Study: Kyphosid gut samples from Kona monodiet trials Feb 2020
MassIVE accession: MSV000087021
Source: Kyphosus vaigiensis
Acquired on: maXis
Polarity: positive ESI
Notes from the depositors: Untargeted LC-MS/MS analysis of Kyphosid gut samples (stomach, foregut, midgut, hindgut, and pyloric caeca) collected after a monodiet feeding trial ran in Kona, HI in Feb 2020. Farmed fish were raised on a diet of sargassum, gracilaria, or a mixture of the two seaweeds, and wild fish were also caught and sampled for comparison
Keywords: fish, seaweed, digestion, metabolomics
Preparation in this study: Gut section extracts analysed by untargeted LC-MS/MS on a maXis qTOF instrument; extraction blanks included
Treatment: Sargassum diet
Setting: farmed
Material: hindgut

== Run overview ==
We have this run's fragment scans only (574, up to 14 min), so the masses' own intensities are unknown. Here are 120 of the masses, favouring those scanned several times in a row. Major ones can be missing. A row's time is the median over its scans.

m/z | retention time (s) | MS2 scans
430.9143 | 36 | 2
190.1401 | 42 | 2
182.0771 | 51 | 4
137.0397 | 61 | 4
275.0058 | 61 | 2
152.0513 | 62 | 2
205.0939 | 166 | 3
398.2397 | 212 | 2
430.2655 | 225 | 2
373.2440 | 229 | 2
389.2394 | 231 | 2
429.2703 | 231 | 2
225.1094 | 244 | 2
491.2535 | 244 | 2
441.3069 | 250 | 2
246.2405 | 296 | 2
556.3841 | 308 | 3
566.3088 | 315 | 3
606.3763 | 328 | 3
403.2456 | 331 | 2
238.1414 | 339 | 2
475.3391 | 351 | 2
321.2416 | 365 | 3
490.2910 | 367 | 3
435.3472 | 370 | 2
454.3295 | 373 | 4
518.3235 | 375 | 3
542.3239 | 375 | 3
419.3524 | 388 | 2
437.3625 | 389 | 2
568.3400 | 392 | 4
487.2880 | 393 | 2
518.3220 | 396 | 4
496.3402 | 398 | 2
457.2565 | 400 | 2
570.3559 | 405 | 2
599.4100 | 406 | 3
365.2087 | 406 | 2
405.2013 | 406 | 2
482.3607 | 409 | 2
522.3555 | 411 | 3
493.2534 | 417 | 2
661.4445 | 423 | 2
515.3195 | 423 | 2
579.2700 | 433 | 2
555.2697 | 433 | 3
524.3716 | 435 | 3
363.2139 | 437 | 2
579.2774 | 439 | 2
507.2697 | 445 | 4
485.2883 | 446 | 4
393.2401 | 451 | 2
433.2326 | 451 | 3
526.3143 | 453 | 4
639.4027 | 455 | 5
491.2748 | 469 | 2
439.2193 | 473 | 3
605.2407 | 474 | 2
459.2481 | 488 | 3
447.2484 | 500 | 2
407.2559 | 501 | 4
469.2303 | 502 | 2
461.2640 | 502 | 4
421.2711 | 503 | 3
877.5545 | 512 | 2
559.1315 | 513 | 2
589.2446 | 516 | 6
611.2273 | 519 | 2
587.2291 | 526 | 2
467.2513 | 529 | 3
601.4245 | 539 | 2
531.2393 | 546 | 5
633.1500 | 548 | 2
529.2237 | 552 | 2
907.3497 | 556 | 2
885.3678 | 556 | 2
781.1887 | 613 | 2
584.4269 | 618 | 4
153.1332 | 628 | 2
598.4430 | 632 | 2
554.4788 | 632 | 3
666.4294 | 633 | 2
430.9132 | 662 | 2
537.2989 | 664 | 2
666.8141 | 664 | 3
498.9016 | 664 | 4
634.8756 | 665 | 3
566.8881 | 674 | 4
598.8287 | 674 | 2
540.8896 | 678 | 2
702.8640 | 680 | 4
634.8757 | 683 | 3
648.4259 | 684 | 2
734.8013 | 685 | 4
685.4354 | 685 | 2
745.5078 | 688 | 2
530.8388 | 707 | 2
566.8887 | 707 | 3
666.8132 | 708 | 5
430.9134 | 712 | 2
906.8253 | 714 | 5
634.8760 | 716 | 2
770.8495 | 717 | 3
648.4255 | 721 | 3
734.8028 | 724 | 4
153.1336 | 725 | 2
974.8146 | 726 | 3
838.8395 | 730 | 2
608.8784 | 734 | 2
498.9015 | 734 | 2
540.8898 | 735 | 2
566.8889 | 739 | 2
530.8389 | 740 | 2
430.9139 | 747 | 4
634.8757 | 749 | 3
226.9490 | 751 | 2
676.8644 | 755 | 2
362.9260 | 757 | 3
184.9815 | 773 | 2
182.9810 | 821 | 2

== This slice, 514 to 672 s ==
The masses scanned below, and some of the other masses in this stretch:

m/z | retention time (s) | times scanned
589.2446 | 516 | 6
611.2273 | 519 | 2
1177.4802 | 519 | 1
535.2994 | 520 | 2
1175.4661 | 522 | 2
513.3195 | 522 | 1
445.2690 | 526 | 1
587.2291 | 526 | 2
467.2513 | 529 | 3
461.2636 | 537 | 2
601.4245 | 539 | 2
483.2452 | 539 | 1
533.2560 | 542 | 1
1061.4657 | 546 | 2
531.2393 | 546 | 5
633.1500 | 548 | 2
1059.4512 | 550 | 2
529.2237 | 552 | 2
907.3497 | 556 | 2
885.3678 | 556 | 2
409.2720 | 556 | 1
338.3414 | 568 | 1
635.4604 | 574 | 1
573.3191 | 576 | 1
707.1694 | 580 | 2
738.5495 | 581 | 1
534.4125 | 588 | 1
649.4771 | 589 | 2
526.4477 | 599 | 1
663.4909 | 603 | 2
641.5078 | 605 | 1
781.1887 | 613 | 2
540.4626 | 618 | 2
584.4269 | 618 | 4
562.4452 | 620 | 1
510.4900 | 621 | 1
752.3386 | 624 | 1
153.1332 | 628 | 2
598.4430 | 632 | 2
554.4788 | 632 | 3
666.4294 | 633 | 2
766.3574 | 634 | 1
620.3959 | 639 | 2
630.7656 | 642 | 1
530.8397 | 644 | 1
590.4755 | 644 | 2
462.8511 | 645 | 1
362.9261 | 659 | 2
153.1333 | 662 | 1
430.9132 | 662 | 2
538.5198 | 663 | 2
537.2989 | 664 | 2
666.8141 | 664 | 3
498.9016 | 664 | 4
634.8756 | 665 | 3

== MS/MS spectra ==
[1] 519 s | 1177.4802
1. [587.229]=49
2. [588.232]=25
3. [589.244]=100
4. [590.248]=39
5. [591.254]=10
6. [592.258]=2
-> Tentative composition C70H65N8O10+. This ion alone may not settle the call. Much of the strong signal is not assigned to this ion.

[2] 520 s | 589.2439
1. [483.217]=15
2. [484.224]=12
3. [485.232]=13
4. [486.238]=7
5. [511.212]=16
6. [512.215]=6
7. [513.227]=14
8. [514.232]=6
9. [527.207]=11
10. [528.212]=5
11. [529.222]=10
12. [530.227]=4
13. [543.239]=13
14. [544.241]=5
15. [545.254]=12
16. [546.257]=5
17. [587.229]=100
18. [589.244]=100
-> Tentative composition C35H33N4O5+.

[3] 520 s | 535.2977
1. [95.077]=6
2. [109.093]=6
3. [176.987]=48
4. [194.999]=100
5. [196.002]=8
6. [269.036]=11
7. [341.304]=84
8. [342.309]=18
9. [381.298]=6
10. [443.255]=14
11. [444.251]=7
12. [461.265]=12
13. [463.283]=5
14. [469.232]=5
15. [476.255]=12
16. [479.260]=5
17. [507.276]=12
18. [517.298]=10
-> The ion is C24H49NaO9P+. Confidence 0.98.
Assigned peaks:
341.304 C21H41O3+
463.283 C23H44O7P+

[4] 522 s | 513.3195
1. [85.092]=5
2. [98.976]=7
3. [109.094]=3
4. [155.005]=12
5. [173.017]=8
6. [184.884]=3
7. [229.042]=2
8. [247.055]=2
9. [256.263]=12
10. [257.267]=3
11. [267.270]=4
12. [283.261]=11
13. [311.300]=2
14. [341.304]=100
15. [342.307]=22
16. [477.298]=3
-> A weak lead: LPG 18:0, C24H49O9P, [M+H]+. This scan alone may not settle the call. Confidence 0.69.
Assigned peaks:
341.304 C21H41O3+

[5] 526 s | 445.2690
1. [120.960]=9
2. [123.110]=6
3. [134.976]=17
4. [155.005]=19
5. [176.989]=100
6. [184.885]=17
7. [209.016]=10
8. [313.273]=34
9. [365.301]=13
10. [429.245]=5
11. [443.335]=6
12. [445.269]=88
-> The ion is C21H43NaO6P+. This scan alone may not settle the call.

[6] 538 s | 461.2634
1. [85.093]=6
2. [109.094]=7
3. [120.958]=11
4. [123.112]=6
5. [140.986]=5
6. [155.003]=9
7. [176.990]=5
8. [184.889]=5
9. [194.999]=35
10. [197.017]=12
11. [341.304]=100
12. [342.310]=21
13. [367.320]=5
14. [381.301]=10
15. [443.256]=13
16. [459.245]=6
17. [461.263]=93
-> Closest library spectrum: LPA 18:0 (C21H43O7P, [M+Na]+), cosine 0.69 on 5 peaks; too weak to name it. No confident formula.

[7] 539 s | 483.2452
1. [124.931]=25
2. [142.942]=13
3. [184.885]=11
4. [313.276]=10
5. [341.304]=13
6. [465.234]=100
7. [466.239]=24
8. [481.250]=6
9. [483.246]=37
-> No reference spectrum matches. Tentative formulas, best first: C21H39O12+, score 0.79. Top candidate: [M+H]+ of C21H38O12. Precursor loses H2O to 465.234.

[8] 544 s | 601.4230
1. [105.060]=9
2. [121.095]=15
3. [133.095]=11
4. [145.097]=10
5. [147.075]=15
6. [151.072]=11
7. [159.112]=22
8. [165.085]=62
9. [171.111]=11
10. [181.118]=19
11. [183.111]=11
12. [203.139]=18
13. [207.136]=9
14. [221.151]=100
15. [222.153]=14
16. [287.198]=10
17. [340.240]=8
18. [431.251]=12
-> Tentative composition C40H57O4+. This scan alone may not settle the call. Much of the strong signal is not assigned to this ion.

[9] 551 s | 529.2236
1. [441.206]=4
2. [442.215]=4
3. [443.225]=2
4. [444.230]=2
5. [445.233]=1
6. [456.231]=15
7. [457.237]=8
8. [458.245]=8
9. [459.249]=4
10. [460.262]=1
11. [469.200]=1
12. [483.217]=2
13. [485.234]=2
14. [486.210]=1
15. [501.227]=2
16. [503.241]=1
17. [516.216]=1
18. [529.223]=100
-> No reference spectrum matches. No confident formula. Precursor loses CO to 501.227, CO2 to 485.234, CH2O2 to 483.217, C3H2O3 to 443.225.

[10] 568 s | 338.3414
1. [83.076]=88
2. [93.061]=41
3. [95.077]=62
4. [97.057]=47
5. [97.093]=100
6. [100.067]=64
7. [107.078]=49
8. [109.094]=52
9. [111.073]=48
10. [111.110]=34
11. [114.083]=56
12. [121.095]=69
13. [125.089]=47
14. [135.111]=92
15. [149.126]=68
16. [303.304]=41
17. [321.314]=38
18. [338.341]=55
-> The ion is C22H44NO+. This scan alone may not settle the call. Much of the strong signal is not assigned to this ion.

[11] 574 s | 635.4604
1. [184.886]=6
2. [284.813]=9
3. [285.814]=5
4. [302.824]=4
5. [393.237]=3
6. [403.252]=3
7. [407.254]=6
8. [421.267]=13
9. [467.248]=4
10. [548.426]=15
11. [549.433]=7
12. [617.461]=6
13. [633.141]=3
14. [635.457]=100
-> The ion is C34H64N2NaO7+. This scan alone may not settle the call.

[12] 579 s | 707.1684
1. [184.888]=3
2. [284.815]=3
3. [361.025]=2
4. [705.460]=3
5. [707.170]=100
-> Likely siloxane background ion. This scan alone may not settle the call. Confidence 0.92.

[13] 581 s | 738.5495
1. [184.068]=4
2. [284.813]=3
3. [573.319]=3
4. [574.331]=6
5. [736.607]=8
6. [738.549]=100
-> Tentative composition C40H77NNaO9+. This scan alone may not settle the call.

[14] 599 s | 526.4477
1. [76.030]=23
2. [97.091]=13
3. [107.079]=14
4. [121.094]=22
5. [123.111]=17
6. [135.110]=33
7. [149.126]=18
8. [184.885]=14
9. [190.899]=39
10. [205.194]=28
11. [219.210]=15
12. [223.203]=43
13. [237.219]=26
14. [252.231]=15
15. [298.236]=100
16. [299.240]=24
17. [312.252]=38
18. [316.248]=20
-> The ion is C31H60NO5+. This scan alone may not settle the call.

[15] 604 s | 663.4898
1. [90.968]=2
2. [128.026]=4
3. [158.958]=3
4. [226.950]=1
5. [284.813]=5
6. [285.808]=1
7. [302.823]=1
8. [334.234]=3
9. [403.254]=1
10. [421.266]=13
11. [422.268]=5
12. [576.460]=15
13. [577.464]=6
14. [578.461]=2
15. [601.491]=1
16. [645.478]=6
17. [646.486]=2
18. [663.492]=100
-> [M+Na]+ of C36H68N2O7; a weak lead is Topostin D (D640), CCCCCCCCCCCCCC(CC(=O)NCC(=O)NC(CO)C(=O)O)OC(=O)CCCCCCCCCCCC(C)C or something close to it. Confidence 0.52.
Assigned peaks:
334.234 C18H33NNaO3+
421.266 C21H38N2NaO5+
601.491 C35H66N2NaO4+ (CH2O3 lost)
645.478 C36H66N2NaO6+ (H2O lost)
646.486 C36H67N2NaO6+•
663.492 precursor

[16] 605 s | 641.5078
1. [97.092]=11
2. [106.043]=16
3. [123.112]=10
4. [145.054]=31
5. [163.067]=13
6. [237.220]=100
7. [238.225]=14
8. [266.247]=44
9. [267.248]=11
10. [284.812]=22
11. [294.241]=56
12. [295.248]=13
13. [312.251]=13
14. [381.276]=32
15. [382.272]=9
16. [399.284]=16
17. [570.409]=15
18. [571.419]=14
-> Elutes with scan 15, and together they fit one molecule, C36H68N2O7, as [M+Na]+ there and [M+H]+ here. That would make the ion C36H69N2O7+.

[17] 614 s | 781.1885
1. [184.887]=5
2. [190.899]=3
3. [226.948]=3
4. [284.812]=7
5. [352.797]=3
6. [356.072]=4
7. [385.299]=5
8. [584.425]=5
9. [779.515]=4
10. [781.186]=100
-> Likely siloxane background ion. This scan alone may not settle the call. Confidence 0.93.

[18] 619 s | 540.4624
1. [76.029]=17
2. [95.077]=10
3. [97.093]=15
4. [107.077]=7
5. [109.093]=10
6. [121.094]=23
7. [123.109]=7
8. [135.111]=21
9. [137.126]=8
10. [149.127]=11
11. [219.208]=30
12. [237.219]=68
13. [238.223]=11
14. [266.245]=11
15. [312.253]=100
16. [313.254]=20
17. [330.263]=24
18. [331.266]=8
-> Ion C32H62NO5+, likely [M+H]+ of C32H61NO5; structure open. Much of the strong signal is not assigned to this ion.

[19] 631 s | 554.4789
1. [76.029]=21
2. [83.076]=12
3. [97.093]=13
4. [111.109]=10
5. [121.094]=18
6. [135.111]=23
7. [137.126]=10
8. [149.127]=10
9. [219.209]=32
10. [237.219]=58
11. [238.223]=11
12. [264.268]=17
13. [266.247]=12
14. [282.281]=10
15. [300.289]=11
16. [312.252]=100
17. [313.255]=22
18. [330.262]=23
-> [M+H]+ of C33H63NO5; a weak lead is CCCCCCCCCCCCCCC(CC(=O)NCC(=O)O)OC(=O)CCCCCCCCCCC(C)C or something close to it. Much of the strong signal is not assigned to this ion.

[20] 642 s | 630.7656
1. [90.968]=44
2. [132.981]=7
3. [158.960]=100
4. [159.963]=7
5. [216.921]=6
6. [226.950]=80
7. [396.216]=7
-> Likely inorganic or metal-containing ion. Confidence 0.80.

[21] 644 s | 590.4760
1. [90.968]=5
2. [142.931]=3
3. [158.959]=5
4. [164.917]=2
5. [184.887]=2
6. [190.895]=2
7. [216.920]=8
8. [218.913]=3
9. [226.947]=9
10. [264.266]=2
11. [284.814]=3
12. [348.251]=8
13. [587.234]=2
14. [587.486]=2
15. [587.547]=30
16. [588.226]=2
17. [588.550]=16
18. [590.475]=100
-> Tentative composition C34H65NNaO5+.

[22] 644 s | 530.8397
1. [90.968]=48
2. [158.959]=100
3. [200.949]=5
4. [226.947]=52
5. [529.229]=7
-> Likely inorganic or metal-containing ion. Confidence 0.65.

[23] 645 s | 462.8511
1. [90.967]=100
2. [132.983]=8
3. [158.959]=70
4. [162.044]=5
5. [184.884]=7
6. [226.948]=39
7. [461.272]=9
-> Likely inorganic or metal-containing ion. Confidence 0.65.

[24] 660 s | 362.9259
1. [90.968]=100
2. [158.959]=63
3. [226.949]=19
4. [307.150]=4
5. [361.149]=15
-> Likely salt cluster ion. Confidence 0.65.

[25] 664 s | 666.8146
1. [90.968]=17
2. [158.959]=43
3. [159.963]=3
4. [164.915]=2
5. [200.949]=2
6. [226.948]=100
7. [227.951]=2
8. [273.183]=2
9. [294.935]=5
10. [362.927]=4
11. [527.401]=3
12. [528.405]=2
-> Likely inorganic or metal-containing ion. Confidence 0.80.

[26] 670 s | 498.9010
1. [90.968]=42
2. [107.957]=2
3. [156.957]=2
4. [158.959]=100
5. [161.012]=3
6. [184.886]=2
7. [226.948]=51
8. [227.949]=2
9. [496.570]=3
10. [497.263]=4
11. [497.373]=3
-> Likely salt cluster ion. Confidence 0.80.

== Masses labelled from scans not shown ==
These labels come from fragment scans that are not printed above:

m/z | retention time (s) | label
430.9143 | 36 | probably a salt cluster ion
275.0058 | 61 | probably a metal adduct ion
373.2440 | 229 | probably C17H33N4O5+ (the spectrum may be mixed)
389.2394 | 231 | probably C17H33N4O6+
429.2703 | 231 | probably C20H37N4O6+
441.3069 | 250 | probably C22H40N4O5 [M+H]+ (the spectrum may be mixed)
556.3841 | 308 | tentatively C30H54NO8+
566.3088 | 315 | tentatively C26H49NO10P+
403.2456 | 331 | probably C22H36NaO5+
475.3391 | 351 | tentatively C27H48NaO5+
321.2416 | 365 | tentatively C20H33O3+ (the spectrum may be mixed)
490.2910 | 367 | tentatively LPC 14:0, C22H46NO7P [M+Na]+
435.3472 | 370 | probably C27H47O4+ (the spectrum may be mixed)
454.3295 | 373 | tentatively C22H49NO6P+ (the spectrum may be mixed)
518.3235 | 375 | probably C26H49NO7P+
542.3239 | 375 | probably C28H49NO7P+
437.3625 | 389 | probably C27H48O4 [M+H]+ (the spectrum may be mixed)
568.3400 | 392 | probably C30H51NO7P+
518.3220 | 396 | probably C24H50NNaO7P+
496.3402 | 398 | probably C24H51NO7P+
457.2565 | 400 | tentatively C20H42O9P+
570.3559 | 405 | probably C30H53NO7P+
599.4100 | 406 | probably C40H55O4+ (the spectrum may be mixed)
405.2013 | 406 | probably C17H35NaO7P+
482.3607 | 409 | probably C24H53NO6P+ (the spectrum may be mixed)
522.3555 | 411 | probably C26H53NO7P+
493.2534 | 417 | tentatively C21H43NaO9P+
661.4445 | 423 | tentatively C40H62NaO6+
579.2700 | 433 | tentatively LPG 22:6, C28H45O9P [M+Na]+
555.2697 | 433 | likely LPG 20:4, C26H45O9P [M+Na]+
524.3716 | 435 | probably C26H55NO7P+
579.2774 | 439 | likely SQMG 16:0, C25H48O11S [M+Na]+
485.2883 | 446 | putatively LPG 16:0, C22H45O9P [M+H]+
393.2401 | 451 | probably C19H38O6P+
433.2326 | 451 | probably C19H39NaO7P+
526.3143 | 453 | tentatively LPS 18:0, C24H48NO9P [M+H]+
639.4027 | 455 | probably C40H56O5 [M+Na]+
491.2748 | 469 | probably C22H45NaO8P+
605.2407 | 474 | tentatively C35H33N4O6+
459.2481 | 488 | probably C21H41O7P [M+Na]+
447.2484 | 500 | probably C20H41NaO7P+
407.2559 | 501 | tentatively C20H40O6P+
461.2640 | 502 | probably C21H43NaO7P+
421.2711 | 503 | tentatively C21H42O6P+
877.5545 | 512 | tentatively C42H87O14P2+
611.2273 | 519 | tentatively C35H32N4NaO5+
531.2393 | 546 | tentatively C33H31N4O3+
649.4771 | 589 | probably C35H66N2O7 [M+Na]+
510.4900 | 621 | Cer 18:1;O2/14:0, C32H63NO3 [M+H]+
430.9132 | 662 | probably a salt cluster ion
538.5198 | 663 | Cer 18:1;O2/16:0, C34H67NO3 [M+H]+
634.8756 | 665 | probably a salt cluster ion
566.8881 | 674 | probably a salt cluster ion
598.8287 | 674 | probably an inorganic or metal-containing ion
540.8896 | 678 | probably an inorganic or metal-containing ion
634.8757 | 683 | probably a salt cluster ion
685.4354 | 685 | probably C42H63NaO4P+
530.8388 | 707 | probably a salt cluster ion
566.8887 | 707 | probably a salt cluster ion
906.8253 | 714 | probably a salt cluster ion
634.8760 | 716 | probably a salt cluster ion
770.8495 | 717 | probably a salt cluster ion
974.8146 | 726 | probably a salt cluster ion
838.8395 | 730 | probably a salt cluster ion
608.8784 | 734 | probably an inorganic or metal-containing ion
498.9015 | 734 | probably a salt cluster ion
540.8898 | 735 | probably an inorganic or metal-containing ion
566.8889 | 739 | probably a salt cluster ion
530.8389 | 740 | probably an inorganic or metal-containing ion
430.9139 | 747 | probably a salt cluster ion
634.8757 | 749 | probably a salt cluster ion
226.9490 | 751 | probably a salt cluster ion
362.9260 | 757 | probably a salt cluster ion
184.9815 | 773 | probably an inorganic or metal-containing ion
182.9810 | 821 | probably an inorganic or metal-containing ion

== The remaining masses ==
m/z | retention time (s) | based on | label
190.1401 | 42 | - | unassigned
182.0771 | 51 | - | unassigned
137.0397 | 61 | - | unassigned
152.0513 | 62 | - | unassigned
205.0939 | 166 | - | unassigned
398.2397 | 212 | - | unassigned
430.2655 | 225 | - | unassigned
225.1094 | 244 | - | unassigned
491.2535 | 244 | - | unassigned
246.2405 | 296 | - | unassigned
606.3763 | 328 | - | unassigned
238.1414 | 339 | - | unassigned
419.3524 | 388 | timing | probably [M+H-H2O]+ of the molecule that gives 437.3625 (C27H48O4)
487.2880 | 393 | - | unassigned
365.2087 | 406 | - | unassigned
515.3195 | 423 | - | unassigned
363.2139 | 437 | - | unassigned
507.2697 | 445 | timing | probably [M+Na]+ of the molecule that gives 485.2883 (putatively LPG 16:0)
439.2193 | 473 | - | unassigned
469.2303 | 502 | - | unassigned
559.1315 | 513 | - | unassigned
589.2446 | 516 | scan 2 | tentatively C35H33N4O5+
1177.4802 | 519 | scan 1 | tentatively C70H65N8O10+ (the spectrum may be mixed)
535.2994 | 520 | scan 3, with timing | probably [M+Na]+ of the molecule that gives 513.3195 (tentatively LPG 18:0)
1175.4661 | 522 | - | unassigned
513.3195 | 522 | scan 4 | tentatively LPG 18:0, C24H49O9P [M+H]+
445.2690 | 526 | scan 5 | probably C21H43NaO6P+
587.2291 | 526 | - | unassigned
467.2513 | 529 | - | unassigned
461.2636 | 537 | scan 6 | unassigned
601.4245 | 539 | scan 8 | tentatively C40H57O4+ (the spectrum may be mixed)
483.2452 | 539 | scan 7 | unassigned
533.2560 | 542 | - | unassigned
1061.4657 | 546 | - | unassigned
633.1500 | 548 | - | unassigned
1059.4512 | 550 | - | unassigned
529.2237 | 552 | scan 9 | unassigned
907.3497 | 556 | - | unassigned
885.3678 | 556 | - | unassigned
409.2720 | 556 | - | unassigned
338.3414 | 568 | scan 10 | probably C22H44NO+ (the spectrum may be mixed)
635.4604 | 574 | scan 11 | probably C34H64N2NaO7+
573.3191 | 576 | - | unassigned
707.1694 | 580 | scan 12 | probably a siloxane background ion
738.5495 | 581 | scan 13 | tentatively C40H77NNaO9+
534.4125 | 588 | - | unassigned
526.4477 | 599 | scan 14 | probably C31H60NO5+
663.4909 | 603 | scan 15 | tentatively Topostin D (D640) or an isomer, C36H68N2O7 [M+Na]+
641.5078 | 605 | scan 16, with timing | probably [M+H]+ of the molecule that gives 663.4909 (tentatively Topostin D (D640) or an isomer)
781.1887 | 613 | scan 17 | probably a siloxane background ion
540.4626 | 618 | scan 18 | probably C32H61NO5 [M+H]+ (the spectrum may be mixed)
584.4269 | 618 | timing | probably [M+2Na-H]+ of the molecule that gives 540.4626 (C32H61NO5)
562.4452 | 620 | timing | probably [M+Na]+ of the molecule that gives 540.4626 (C32H61NO5)
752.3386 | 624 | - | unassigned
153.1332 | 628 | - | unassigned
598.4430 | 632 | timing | probably [M+2Na-H]+ of the molecule that gives 554.4788 (C33H63NO5)
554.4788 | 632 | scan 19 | tentatively CCCCCCCCCCCCCCC(CC(=O)NCC(=O)O)OC(=O)CCCCCCCCCCC(C)C or an isomer, C33H63NO5 [M+H]+ (the spectrum may be mixed)
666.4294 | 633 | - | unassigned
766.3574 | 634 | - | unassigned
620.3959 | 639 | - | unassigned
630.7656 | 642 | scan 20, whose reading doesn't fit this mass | unassigned
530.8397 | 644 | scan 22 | probably an inorganic or metal-containing ion
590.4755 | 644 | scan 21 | tentatively C34H65NNaO5+
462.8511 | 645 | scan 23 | probably an inorganic or metal-containing ion
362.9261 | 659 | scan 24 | probably a salt cluster ion
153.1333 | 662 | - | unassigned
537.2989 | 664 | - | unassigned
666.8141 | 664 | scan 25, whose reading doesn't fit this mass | unassigned
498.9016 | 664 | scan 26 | probably a salt cluster ion
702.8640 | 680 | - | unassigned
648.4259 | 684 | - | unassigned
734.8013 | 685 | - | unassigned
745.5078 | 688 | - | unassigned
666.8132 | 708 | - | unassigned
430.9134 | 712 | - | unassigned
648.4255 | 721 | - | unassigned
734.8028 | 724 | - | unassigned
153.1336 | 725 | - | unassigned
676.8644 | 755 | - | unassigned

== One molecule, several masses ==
- At 389 s, 2 masses probably come from one molecule, C27H48O4: 437.3625 [M+H]+ and 419.3524 [M+H-H2O]+.
- At 446 s, 2 masses probably come from one molecule, putatively LPG 16:0 (C22H45O9P): 485.2883 [M+H]+ and 507.2697 [M+Na]+.
- At 522 s, 2 masses probably come from one molecule, tentatively LPG 18:0 (C24H49O9P): 513.3195 [M+H]+ and 535.2994 [M+Na]+.
- At 603 s, 2 masses probably come from one molecule, tentatively Topostin D (D640) or an isomer (C36H68N2O7): 663.4909 [M+Na]+ and 641.5078 [M+H]+.
- At 618 s, 3 masses probably come from one molecule, C32H61NO5: 540.4626 [M+H]+, 562.4452 [M+Na]+ and 584.4269 [M+2Na-H]+.
- At 632 s, 2 masses probably come from one molecule, tentatively CCCCCCCCCCCCCCC(CC(=O)NCC(=O)O)OC(=O)CCCCCCCCCCC(C)C or an isomer (C33H63NO5): 554.4788 [M+H]+ and 598.4430 [M+2Na-H]+.